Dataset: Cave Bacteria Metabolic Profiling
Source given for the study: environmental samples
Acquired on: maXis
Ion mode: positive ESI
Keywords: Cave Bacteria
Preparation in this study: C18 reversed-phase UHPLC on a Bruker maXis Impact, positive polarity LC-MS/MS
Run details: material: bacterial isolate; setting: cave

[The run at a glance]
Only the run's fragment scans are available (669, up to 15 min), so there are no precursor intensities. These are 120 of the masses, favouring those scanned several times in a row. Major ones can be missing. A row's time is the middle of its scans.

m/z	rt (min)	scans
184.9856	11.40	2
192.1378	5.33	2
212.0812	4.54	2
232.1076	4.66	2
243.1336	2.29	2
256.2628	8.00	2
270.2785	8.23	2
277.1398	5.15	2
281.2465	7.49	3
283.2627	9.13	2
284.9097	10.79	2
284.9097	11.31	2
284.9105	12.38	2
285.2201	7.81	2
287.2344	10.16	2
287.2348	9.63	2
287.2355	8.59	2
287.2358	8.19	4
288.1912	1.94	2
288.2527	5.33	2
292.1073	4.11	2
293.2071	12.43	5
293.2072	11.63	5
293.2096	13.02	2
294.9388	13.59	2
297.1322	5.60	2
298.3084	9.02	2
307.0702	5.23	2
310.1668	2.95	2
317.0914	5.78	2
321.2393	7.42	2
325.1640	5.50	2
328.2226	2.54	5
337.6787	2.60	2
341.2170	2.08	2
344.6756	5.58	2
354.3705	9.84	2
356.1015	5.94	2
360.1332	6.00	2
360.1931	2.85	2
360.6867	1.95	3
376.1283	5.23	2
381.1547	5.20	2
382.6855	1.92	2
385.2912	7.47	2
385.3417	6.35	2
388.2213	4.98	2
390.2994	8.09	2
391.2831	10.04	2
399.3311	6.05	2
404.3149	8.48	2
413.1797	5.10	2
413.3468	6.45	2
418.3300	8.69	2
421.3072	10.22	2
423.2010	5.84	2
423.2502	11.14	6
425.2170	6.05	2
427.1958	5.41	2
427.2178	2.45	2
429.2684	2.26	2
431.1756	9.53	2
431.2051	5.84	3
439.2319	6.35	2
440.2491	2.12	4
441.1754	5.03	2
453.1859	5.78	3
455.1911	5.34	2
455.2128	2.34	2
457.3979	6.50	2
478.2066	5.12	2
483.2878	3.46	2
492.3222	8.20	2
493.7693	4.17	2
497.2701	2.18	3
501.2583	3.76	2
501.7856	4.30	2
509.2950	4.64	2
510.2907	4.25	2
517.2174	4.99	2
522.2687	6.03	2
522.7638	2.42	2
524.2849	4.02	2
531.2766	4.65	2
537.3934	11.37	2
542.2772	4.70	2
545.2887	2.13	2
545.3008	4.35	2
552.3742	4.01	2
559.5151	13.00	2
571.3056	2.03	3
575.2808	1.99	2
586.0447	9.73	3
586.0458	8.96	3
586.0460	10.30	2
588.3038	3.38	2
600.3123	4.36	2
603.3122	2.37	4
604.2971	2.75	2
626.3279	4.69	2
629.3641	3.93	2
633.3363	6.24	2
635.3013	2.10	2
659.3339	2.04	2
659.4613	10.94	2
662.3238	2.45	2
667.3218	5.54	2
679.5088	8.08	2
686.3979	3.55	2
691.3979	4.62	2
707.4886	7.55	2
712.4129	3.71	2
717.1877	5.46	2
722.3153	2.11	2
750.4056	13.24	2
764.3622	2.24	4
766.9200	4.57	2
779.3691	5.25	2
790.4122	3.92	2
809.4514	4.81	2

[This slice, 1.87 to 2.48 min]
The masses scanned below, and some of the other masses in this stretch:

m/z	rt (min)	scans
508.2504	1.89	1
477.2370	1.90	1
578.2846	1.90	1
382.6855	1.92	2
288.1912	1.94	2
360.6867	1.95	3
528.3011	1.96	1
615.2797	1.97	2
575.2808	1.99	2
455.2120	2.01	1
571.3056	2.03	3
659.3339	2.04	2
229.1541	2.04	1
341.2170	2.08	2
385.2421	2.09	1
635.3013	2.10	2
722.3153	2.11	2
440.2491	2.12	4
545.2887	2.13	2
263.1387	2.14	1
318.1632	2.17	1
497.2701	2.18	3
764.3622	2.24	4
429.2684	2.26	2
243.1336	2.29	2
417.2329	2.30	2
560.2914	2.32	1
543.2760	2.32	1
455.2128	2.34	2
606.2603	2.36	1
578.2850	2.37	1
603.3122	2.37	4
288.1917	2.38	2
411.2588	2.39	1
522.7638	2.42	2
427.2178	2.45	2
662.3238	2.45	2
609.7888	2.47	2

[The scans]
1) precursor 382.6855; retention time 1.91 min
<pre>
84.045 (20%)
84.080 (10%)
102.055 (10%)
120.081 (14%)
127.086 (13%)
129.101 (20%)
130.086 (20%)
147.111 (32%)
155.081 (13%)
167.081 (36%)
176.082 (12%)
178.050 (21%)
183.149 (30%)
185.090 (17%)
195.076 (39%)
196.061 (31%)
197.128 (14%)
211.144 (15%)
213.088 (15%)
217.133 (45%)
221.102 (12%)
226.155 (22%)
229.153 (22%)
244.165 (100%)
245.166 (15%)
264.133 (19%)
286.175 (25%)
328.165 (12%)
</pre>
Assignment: Fragments with one fitting formula: 147.111 C6H15N2O2+, 102.055 C4H8NO2+, 84.080 C5H10N+. No formula scored well. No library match.

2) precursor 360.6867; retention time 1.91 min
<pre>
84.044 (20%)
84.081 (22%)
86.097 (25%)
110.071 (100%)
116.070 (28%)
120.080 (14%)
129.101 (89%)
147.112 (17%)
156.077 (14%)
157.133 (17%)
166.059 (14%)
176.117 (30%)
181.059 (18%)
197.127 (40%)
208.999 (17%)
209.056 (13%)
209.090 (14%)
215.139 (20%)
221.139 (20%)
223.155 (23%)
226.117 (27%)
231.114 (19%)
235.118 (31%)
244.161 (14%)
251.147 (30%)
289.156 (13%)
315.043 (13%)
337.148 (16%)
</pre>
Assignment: Fragments with one fitting formula: 116.070 C5H10NO2+, 86.097 C5H12N+, 84.081 C5H10N+. Commonly read as 86.097 (leucine or isoleucine immonium), 84.081 (lysine or pipecolate immonium), though other structures fit. No formula scored well. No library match.

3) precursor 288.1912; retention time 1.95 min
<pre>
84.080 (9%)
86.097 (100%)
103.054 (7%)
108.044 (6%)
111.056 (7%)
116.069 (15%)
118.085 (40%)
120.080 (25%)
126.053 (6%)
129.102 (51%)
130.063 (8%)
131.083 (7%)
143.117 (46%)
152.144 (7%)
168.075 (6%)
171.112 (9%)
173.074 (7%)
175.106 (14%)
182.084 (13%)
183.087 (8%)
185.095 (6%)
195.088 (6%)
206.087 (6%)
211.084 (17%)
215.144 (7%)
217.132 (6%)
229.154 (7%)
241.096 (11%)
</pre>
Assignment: C13H26N3O4+; most likely C13H25N3O4 as [M+H]+. No structure assigned. Confidence 0.82.
Candidates for C13H25N3O4 [M+H]+, with the chance of each: Leu-Gly-Val, CC(C)CC(N)C(=O)NCC(=O)NC(C(=O)O)C(C)C 0.19; Gly-Ile-Val, CCC(C)C(NC(=O)CN)C(=O)NC(C(=O)O)C(C)C 0.15; Gly-Leu-Val, CC(C)CC(NC(=O)CN)C(=O)NC(C(=O)O)C(C)C 0.13; Ile-Gly-Val, CCC(C)C(N)C(=O)NCC(=O)NC(C(=O)O)C(C)C 0.05; none of these 0.48
Fragment ions: 84.080 C5H10N+; 86.097 C5H12N+; 103.054 C8H7+; 108.044 C6H6NO+; 111.056 C5H7N2O+; 116.069 C5H10NO2+; 118.085 C5H12NO2+; 120.080 C8H10N+; 129.102 C6H13N2O+; 131.083 C5H11N2O2+; 143.117 C7H15N2O+; 152.144 C10H18N+; 171.112 C8H15N2O2+; 175.106 C7H15N2O3+; 217.132 C13H17N2O+; 229.154 C11H21N2O3+ loss of C2H5NO

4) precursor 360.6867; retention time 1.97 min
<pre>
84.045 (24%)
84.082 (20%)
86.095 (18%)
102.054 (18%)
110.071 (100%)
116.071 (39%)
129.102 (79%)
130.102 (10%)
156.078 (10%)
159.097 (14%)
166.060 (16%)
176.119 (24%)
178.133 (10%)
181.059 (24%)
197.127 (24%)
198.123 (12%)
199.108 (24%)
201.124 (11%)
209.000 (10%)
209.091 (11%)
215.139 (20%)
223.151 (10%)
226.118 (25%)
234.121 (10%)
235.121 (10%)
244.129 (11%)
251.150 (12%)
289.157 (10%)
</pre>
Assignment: Fragments with one fitting formula: 116.071 C5H10NO2+, 102.054 C4H8NO2+, 86.095 C5H12N+, 84.082 C5H10N+, 84.045 C4H6NO+. Commonly read as 86.095 (leucine or isoleucine immonium), 84.082 (lysine or pipecolate immonium), 84.045 (glutamate or glutamine fragment), though other structures fit. No formula scored well. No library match.

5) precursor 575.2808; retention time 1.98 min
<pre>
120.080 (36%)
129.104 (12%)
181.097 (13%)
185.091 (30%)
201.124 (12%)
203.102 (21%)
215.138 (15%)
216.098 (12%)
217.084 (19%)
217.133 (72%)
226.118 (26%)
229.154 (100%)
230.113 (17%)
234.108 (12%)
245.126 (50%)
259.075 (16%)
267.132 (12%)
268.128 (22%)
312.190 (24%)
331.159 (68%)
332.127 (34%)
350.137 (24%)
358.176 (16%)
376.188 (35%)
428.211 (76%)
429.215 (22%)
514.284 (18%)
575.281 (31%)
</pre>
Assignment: [M+H]+ of C27H38N6O8; a weak lead is NC(=O)CCC(NC(=O)C1CCCN1C(=O)C1CCCN1C(=O)C(N)Cc1ccccc1)C(=O)NC(CO)C(=O)O or something close to it. Confidence 0.57. Likely class: Polypeptides.
Fragment ions: 120.080 C8H10N+; 181.097 C9H13N2O2+; 201.124 C9H17N2O3+; 215.138 C10H19N2O3+; 216.098 C8H14N3O4+; 217.133 C13H17N2O+; 226.118 C10H16N3O3+; 229.154 C11H21N2O3+; 230.113 C9H16N3O4+; 234.108 C8H16N3O5+; 332.127 C16H18N3O5+; 575.281 precursor

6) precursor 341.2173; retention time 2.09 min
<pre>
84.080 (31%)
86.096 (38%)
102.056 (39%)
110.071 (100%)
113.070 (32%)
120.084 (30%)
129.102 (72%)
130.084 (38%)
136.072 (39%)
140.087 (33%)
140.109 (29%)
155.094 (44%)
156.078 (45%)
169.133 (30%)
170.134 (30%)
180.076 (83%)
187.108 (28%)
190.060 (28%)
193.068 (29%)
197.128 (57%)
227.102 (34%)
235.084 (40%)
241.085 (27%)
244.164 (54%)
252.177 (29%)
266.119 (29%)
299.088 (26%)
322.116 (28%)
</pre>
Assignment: Ion formula probably C16H29N4O4+. This scan alone may not settle the call. Confidence 0.72.
Fragment ions: 84.080 C5H10N+; 86.096 C5H12N+; 102.056 C4H8NO2+; 110.071 C5H8N3+; 113.070 C5H9N2O+; 129.102 C6H13N2O+; 136.072 C3H10N3O3+; 140.109 C8H14NO+; 155.094 C6H11N4O+; 169.133 C9H17N2O+; 180.076 C8H10N3O2+; 187.108 C8H15N2O3+; 197.128 C10H17N2O2+; 227.102 C10H15N2O4+; 244.164 C11H22N3O3+ loss of C5H7NO

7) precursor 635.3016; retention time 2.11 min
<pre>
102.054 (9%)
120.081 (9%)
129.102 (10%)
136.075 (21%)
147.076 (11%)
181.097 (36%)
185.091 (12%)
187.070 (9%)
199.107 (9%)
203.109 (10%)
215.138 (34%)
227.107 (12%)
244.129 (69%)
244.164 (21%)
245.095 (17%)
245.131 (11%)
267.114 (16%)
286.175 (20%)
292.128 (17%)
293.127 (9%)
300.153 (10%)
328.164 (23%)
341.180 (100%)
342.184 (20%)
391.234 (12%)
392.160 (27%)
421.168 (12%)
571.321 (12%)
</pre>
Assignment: Fragments with one fitting formula: 102.054 C4H8NO2+. No formula scored well. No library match.

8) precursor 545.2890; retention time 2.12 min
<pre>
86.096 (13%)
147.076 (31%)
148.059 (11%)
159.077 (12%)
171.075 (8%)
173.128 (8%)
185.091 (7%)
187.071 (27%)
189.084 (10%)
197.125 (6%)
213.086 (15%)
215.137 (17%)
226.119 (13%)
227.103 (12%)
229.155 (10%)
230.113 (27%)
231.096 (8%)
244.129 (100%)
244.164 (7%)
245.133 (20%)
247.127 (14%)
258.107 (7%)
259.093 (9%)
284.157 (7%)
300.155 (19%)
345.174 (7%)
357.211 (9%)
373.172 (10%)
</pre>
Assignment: C23H41N6O9+; most likely C23H40N6O9 as [M+H]+. No structure assigned. Confidence 0.87. Likely class: Carboxylic acids and derivatives. This scan alone may not settle the call.
Candidates for C23H40N6O9 [M+H]+, with the chance of each: CC(C)C(NC(=O)C1CCCN1C(=O)C(NC(=O)C(CCC(N)=O)NC(=O)C(N)C(C)O)C(C)O)C(=O)O (in silico) 0.18; none of these 0.82
Fragment ions: 86.096 C5H12N+; 147.076 C5H11N2O3+; 148.059 C5H10NO4+; 159.077 C6H11N2O3+; 173.128 C8H17N2O2+; 197.125 C5H17N4O4+; 226.119 C10H16N3O3+; 229.155 C11H21N2O3+; 230.113 C9H16N3O4+; 244.129 C10H18N3O4+; 244.164 C11H22N3O3+; 247.127 C10H19N2O5+; 284.157 C8H22N5O6+; 300.155 C13H22N3O5+

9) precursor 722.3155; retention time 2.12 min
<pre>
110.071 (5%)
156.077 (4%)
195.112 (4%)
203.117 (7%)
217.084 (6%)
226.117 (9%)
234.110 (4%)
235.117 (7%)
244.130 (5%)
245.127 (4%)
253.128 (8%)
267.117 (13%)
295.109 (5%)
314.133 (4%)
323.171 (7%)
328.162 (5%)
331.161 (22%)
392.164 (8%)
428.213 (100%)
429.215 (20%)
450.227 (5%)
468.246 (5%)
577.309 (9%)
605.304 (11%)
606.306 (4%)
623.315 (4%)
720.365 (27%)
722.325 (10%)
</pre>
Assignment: C32H48N7O10S+; most likely C32H47N7O10S as [M+H]+. No structure assigned. This scan alone may not settle the call. Confidence 0.75.
Candidates for C32H47N7O10S [M+H]+, with the chance of each: CS(=O)CCC(N)C(=O)NC(Cc1ccccc1)C(=O)N1CCCC1C(=O)N1CCCC1C(=O)NC(CCC(N)=O)C(=O)NC(CO)C(=O)O (in silico) 0.14; none of these 0.86
Fragment ions: 110.071 C5H8N3+; 156.077 C6H10N3O2+; 203.117 C12H15N2O+; 722.325 precursor

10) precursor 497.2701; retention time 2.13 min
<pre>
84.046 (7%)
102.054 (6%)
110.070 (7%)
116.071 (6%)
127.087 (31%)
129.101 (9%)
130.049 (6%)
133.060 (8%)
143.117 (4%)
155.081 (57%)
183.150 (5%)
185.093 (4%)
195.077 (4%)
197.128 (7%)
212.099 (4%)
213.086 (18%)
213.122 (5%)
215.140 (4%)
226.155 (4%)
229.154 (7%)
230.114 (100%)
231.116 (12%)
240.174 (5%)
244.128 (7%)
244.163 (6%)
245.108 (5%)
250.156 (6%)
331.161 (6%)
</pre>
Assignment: [M+H]+ of C22H36N6O7; a weak lead is CCC(C)C(NC(=O)C1CCCN1C(=O)CN)C(=O)N1CCCC1C(=O)NC(CC(N)=O)C(=O)O or something close to it. Confidence 0.52. Likely class: Polypeptides.
Fragment ions: 84.046 C4H6NO+; 102.054 C4H8NO2+; 110.070 C5H8N3+; 116.071 C5H10NO2+; 127.087 C6H11N2O+; 129.101 C6H13N2O+; 133.060 C4H9N2O3+; 155.081 C7H11N2O2+; 183.150 C10H19N2O+; 185.093 C8H13N2O3+; 197.128 C10H17N2O2+; 215.140 C10H19N2O3+; 226.155 C11H20N3O2+; 229.154 C11H21N2O3+; 230.114 C9H16N3O4+; 240.174 C17H22N+; 244.163 C11H22N3O3+; 250.156 C13H20N3O2+; 331.161 C13H23N4O6+

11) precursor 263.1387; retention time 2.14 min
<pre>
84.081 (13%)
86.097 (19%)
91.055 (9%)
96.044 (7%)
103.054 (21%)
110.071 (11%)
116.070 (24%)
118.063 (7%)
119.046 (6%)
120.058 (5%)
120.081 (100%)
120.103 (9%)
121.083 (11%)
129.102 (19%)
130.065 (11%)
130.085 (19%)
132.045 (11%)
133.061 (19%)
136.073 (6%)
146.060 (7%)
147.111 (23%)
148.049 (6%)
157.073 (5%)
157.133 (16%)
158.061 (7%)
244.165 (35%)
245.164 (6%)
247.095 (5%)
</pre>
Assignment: C14H19N2O3+; most likely C14H18N2O3 as [M+H]+. No structure assigned. Confidence 0.84.
Fragment ions: 84.081 C5H10N+; 86.097 C5H12N+; 91.055 C7H7+; 96.044 C5H6NO+; 103.054 C8H7+; 116.070 C5H10NO2+; 119.046 C3H7N2O3+; 120.081 C8H10N+; 120.103 C5H14NO2+; 129.102 C6H13N2O+; 130.065 C9H8N+; 130.085 C6H12NO2+; 132.045 C8H6NO+; 133.061 C4H9N2O3+; 146.060 C9H8NO+; 147.111 C6H15N2O2+; 158.061 C10H8NO+

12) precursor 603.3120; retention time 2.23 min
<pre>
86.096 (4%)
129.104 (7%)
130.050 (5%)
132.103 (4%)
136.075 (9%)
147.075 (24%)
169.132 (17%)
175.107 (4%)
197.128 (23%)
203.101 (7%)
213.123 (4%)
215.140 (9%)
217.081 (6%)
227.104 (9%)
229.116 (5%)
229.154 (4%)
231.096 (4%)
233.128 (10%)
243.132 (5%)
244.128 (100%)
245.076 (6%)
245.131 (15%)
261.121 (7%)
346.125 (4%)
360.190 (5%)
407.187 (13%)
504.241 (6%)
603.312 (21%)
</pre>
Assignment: Likely CC(C)C(N)C(=O)N1CCCC1C(=O)NC(Cc1ccc(O)cc1)C(=O)N1CCCC1C(=O)NC(CCC(N)=O)C(=O)O or a close isomer (C29H42N6O8, [M+H]+). Confidence 0.74. Likely class: Polypeptides.
Fragment ions: 86.096 C5H12N+; 129.104 C6H13N2O+; 130.050 C5H8NO3+; 136.075 C8H10NO+; 147.075 C5H11N2O3+; 197.128 C10H17N2O2+; 215.140 C10H19N2O3+; 229.154 C11H21N2O3+; 233.128 C13H17N2O2+; 244.128 C10H18N3O4+; 346.125 C13H20N3O8+; 504.241 C24H34N5O7+ loss of C5H9NO; 603.312 precursor

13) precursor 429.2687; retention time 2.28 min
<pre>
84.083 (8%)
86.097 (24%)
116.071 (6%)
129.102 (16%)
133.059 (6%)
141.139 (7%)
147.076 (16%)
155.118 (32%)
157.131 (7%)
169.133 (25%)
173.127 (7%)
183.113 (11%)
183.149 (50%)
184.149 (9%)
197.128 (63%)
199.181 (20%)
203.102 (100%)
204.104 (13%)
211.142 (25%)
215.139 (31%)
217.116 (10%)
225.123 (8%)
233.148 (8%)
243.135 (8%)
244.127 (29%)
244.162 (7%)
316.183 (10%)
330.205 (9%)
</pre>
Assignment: Ion formula probably C20H37N4O6+. Confidence 0.59.
Fragment ions: 86.097 C5H12N+; 116.071 C5H10NO2+; 129.102 C6H13N2O+; 141.139 C8H17N2+; 147.076 C5H11N2O3+; 155.118 C8H15N2O+; 169.133 C9H17N2O+; 173.127 C8H17N2O2+; 183.113 C9H15N2O2+; 183.149 C10H19N2O+; 197.128 C10H17N2O2+; 199.181 C11H23N2O+; 203.102 C8H15N2O4+; 215.139 C10H19N2O3+; 217.116 C9H17N2O4+; 225.123 C11H17N2O3+; 233.148 C10H21N2O4+; 243.135 C11H19N2O4+; 244.127 C10H18N3O4+; 316.183 C14H26N3O5+; 330.205 C15H28N3O5+ loss of C5H9NO

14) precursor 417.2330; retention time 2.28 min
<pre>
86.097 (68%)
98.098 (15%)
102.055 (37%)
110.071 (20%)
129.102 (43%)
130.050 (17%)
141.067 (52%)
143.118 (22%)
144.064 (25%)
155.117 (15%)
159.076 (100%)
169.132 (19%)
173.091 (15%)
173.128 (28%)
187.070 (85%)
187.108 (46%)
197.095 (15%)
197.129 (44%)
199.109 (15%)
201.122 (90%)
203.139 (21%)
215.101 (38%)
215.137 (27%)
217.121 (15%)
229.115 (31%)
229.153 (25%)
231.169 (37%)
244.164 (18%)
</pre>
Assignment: C18H33N4O7+; most likely C18H32N4O7 as [M+H]+. No structure assigned. This scan alone may not settle the call. Confidence 0.90.
Fragment ions: 86.097 C5H12N+; 98.098 C6H12N+; 102.055 C4H8NO2+; 110.071 C5H8N3+; 129.102 C6H13N2O+; 130.050 C5H8NO3+; 141.067 C6H9N2O2+; 143.118 C7H15N2O+; 155.117 C8H15N2O+; 159.076 C6H11N2O3+; 169.132 C9H17N2O+; 173.091 C7H13N2O3+; 173.128 C8H17N2O2+; 187.070 C7H11N2O4+; 187.108 C8H15N2O3+; 197.129 C10H17N2O2+; 199.109 C9H15N2O3+; 201.122 C9H17N2O3+; 203.139 C9H19N2O3+; 215.101 C9H15N2O4+; 215.137 C10H19N2O3+; 229.115 C5H17N4O6+; 229.153 C11H21N2O3+; 231.169 C11H23N2O3+; 244.164 C11H22N3O3+

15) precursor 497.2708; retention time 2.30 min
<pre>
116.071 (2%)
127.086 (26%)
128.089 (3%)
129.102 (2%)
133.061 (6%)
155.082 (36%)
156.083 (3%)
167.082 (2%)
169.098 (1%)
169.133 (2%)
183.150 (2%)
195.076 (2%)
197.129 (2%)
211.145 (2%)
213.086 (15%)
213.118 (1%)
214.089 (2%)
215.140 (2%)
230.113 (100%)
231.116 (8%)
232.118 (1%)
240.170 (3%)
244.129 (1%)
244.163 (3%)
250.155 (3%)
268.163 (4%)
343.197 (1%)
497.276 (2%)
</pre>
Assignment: [M+H]+ of C22H36N6O7; a weak lead is CCC(C)C(NC(=O)C1CCCN1C(=O)CN)C(=O)N1CCCC1C(=O)NC(CC(N)=O)C(=O)O or something close to it. Confidence 0.52. Likely class: Polypeptides.
Fragment ions: 127.086 C6H11N2O+; 133.061 C4H9N2O3+; 155.082 C7H11N2O2+; 230.113 C9H16N3O4+; 497.276 precursor

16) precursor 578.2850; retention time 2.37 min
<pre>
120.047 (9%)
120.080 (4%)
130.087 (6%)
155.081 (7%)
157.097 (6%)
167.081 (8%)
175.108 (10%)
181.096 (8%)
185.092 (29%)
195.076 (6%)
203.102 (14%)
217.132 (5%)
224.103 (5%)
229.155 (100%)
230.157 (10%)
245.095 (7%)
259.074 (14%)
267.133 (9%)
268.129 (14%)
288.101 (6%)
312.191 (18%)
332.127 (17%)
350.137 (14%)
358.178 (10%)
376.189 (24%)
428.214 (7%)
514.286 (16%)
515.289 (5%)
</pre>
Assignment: C24H44N5O9S+; most likely C24H43N5O9S as [M+H]+. No structure assigned. Confidence 0.87.
Fragment ions: 120.047 C4H10NOS+; 120.080 C8H10N+; 130.087 C6H12NO2+; 155.081 C7H11N2O2+; 157.097 C7H13N2O2+; 167.081 C8H11N2O2+; 175.108 C7H15N2O3+; 181.096 C9H13N2O2+; 185.092 C8H13N2O3+; 195.076 C9H11N2O3+; 203.102 C8H15N2O4+; 224.103 C10H14N3O3+; 229.155 C11H21N2O3+; 267.133 C13H19N2O4+; 268.129 C12H18N3O4+

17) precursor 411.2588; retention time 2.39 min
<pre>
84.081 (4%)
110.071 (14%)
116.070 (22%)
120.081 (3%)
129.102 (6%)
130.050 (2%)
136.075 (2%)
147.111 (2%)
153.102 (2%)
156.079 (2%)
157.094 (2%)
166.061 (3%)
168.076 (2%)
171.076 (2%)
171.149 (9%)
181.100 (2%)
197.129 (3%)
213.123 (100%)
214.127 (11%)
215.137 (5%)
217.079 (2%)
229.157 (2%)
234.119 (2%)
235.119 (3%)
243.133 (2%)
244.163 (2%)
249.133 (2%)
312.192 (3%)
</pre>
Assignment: Likely CC(C)C(N)C(=O)NC(C(=O)N1CCCC1C(=O)N1CCCC1C(=O)O)C(C)C or a close isomer (C20H34N4O5, [M+H]+). Confidence 0.74. Likely class: Polypeptides.
Fragment ions: 110.071 C5H8N3+; 116.070 C5H10NO2+; 129.102 C6H13N2O+; 171.149 C9H19N2O+; 213.123 C10H17N2O3+; 215.137 C10H19N2O3+

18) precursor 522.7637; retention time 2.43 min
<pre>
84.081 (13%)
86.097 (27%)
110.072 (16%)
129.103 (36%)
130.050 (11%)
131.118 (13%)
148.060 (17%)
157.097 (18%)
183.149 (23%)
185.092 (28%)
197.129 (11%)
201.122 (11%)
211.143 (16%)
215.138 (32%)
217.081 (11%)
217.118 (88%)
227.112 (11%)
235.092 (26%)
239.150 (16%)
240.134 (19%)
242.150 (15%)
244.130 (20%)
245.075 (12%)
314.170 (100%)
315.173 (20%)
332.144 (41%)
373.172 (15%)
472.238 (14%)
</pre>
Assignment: Fragments with one fitting formula: 86.097 C5H12N+, 84.081 C5H10N+. Commonly read as 86.097 (leucine or isoleucine immonium), though other structures fit. No formula scored well. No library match.

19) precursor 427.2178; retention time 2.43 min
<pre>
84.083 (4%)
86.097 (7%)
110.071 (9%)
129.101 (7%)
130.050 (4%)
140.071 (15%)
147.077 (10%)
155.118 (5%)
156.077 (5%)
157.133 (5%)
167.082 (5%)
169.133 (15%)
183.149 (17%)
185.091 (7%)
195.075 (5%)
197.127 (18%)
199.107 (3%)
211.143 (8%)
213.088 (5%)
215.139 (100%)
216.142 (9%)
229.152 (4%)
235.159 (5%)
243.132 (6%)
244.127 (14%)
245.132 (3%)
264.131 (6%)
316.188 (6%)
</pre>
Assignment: C19H31N4O7+; most likely C19H30N4O7 as [M+H]+. No structure assigned. Confidence 0.76.
Fragment ions: 86.097 C5H12N+; 110.071 C5H8N3+; 129.101 C6H13N2O+; 130.050 C5H8NO3+; 140.071 C7H10NO2+; 147.077 C5H11N2O3+; 155.118 C8H15N2O+; 156.077 C6H10N3O2+; 157.133 C8H17N2O+; 167.082 C8H11N2O2+; 169.133 C9H17N2O+; 183.149 C10H19N2O+; 185.091 C8H13N2O3+; 195.075 C9H11N2O3+; 197.127 C10H17N2O2+; 211.143 C11H19N2O2+; 213.088 C9H13N2O4+; 215.139 C10H19N2O3+; 244.127 C10H18N3O4+; 316.188 C14H26N3O5+

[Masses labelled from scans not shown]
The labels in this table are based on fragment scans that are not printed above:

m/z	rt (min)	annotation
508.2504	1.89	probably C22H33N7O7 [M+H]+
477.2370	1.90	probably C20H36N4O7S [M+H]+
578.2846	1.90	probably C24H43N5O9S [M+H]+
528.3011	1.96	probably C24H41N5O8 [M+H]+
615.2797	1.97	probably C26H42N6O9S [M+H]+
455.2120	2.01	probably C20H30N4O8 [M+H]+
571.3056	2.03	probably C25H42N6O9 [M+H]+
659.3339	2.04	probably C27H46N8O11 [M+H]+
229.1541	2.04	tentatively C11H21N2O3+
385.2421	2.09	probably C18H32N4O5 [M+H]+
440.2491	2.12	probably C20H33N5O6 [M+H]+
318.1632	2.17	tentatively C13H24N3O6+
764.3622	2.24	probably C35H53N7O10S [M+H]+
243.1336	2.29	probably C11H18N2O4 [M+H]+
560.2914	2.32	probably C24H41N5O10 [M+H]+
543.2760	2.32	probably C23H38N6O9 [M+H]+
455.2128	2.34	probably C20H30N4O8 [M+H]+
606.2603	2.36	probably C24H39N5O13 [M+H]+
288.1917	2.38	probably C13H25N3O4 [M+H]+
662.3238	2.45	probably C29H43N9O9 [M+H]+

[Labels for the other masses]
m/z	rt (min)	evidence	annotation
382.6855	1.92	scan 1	unknown
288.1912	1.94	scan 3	probably C13H25N3O4 [M+H]+
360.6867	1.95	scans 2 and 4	unknown
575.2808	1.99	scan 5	tentatively NC(=O)CCC(NC(=O)C1CCCN1C(=O)C1CCCN1C(=O)C(N)Cc1ccccc1)C(=O)NC(CO)C(=O)O or an isomer, C27H38N6O8 [M+H]+
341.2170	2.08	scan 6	tentatively C16H29N4O4+
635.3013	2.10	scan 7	unknown
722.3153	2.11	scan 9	probably C32H47N7O10S [M+H]+
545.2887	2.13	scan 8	probably C23H40N6O9 [M+H]+
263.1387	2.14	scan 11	probably C14H18N2O3 [M+H]+
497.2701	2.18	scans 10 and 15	tentatively CCC(C)C(NC(=O)C1CCCN1C(=O)CN)C(=O)N1CCCC1C(=O)NC(CC(N)=O)C(=O)O or an isomer, C22H36N6O7 [M+H]+
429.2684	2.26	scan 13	tentatively C20H37N4O6+
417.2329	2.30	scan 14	probably C18H32N4O7 [M+H]+
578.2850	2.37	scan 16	probably C24H43N5O9S [M+H]+
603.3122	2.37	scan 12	likely CC(C)C(N)C(=O)N1CCCC1C(=O)NC(Cc1ccc(O)cc1)C(=O)N1CCCC1C(=O)NC(CCC(N)=O)C(=O)O or an isomer, C29H42N6O8 [M+H]+
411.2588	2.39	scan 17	likely CC(C)C(N)C(=O)NC(C(=O)N1CCCC1C(=O)N1CCCC1C(=O)O)C(C)C or an isomer, C20H34N4O5 [M+H]+
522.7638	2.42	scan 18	unknown
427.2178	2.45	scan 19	probably C19H30N4O7 [M+H]+
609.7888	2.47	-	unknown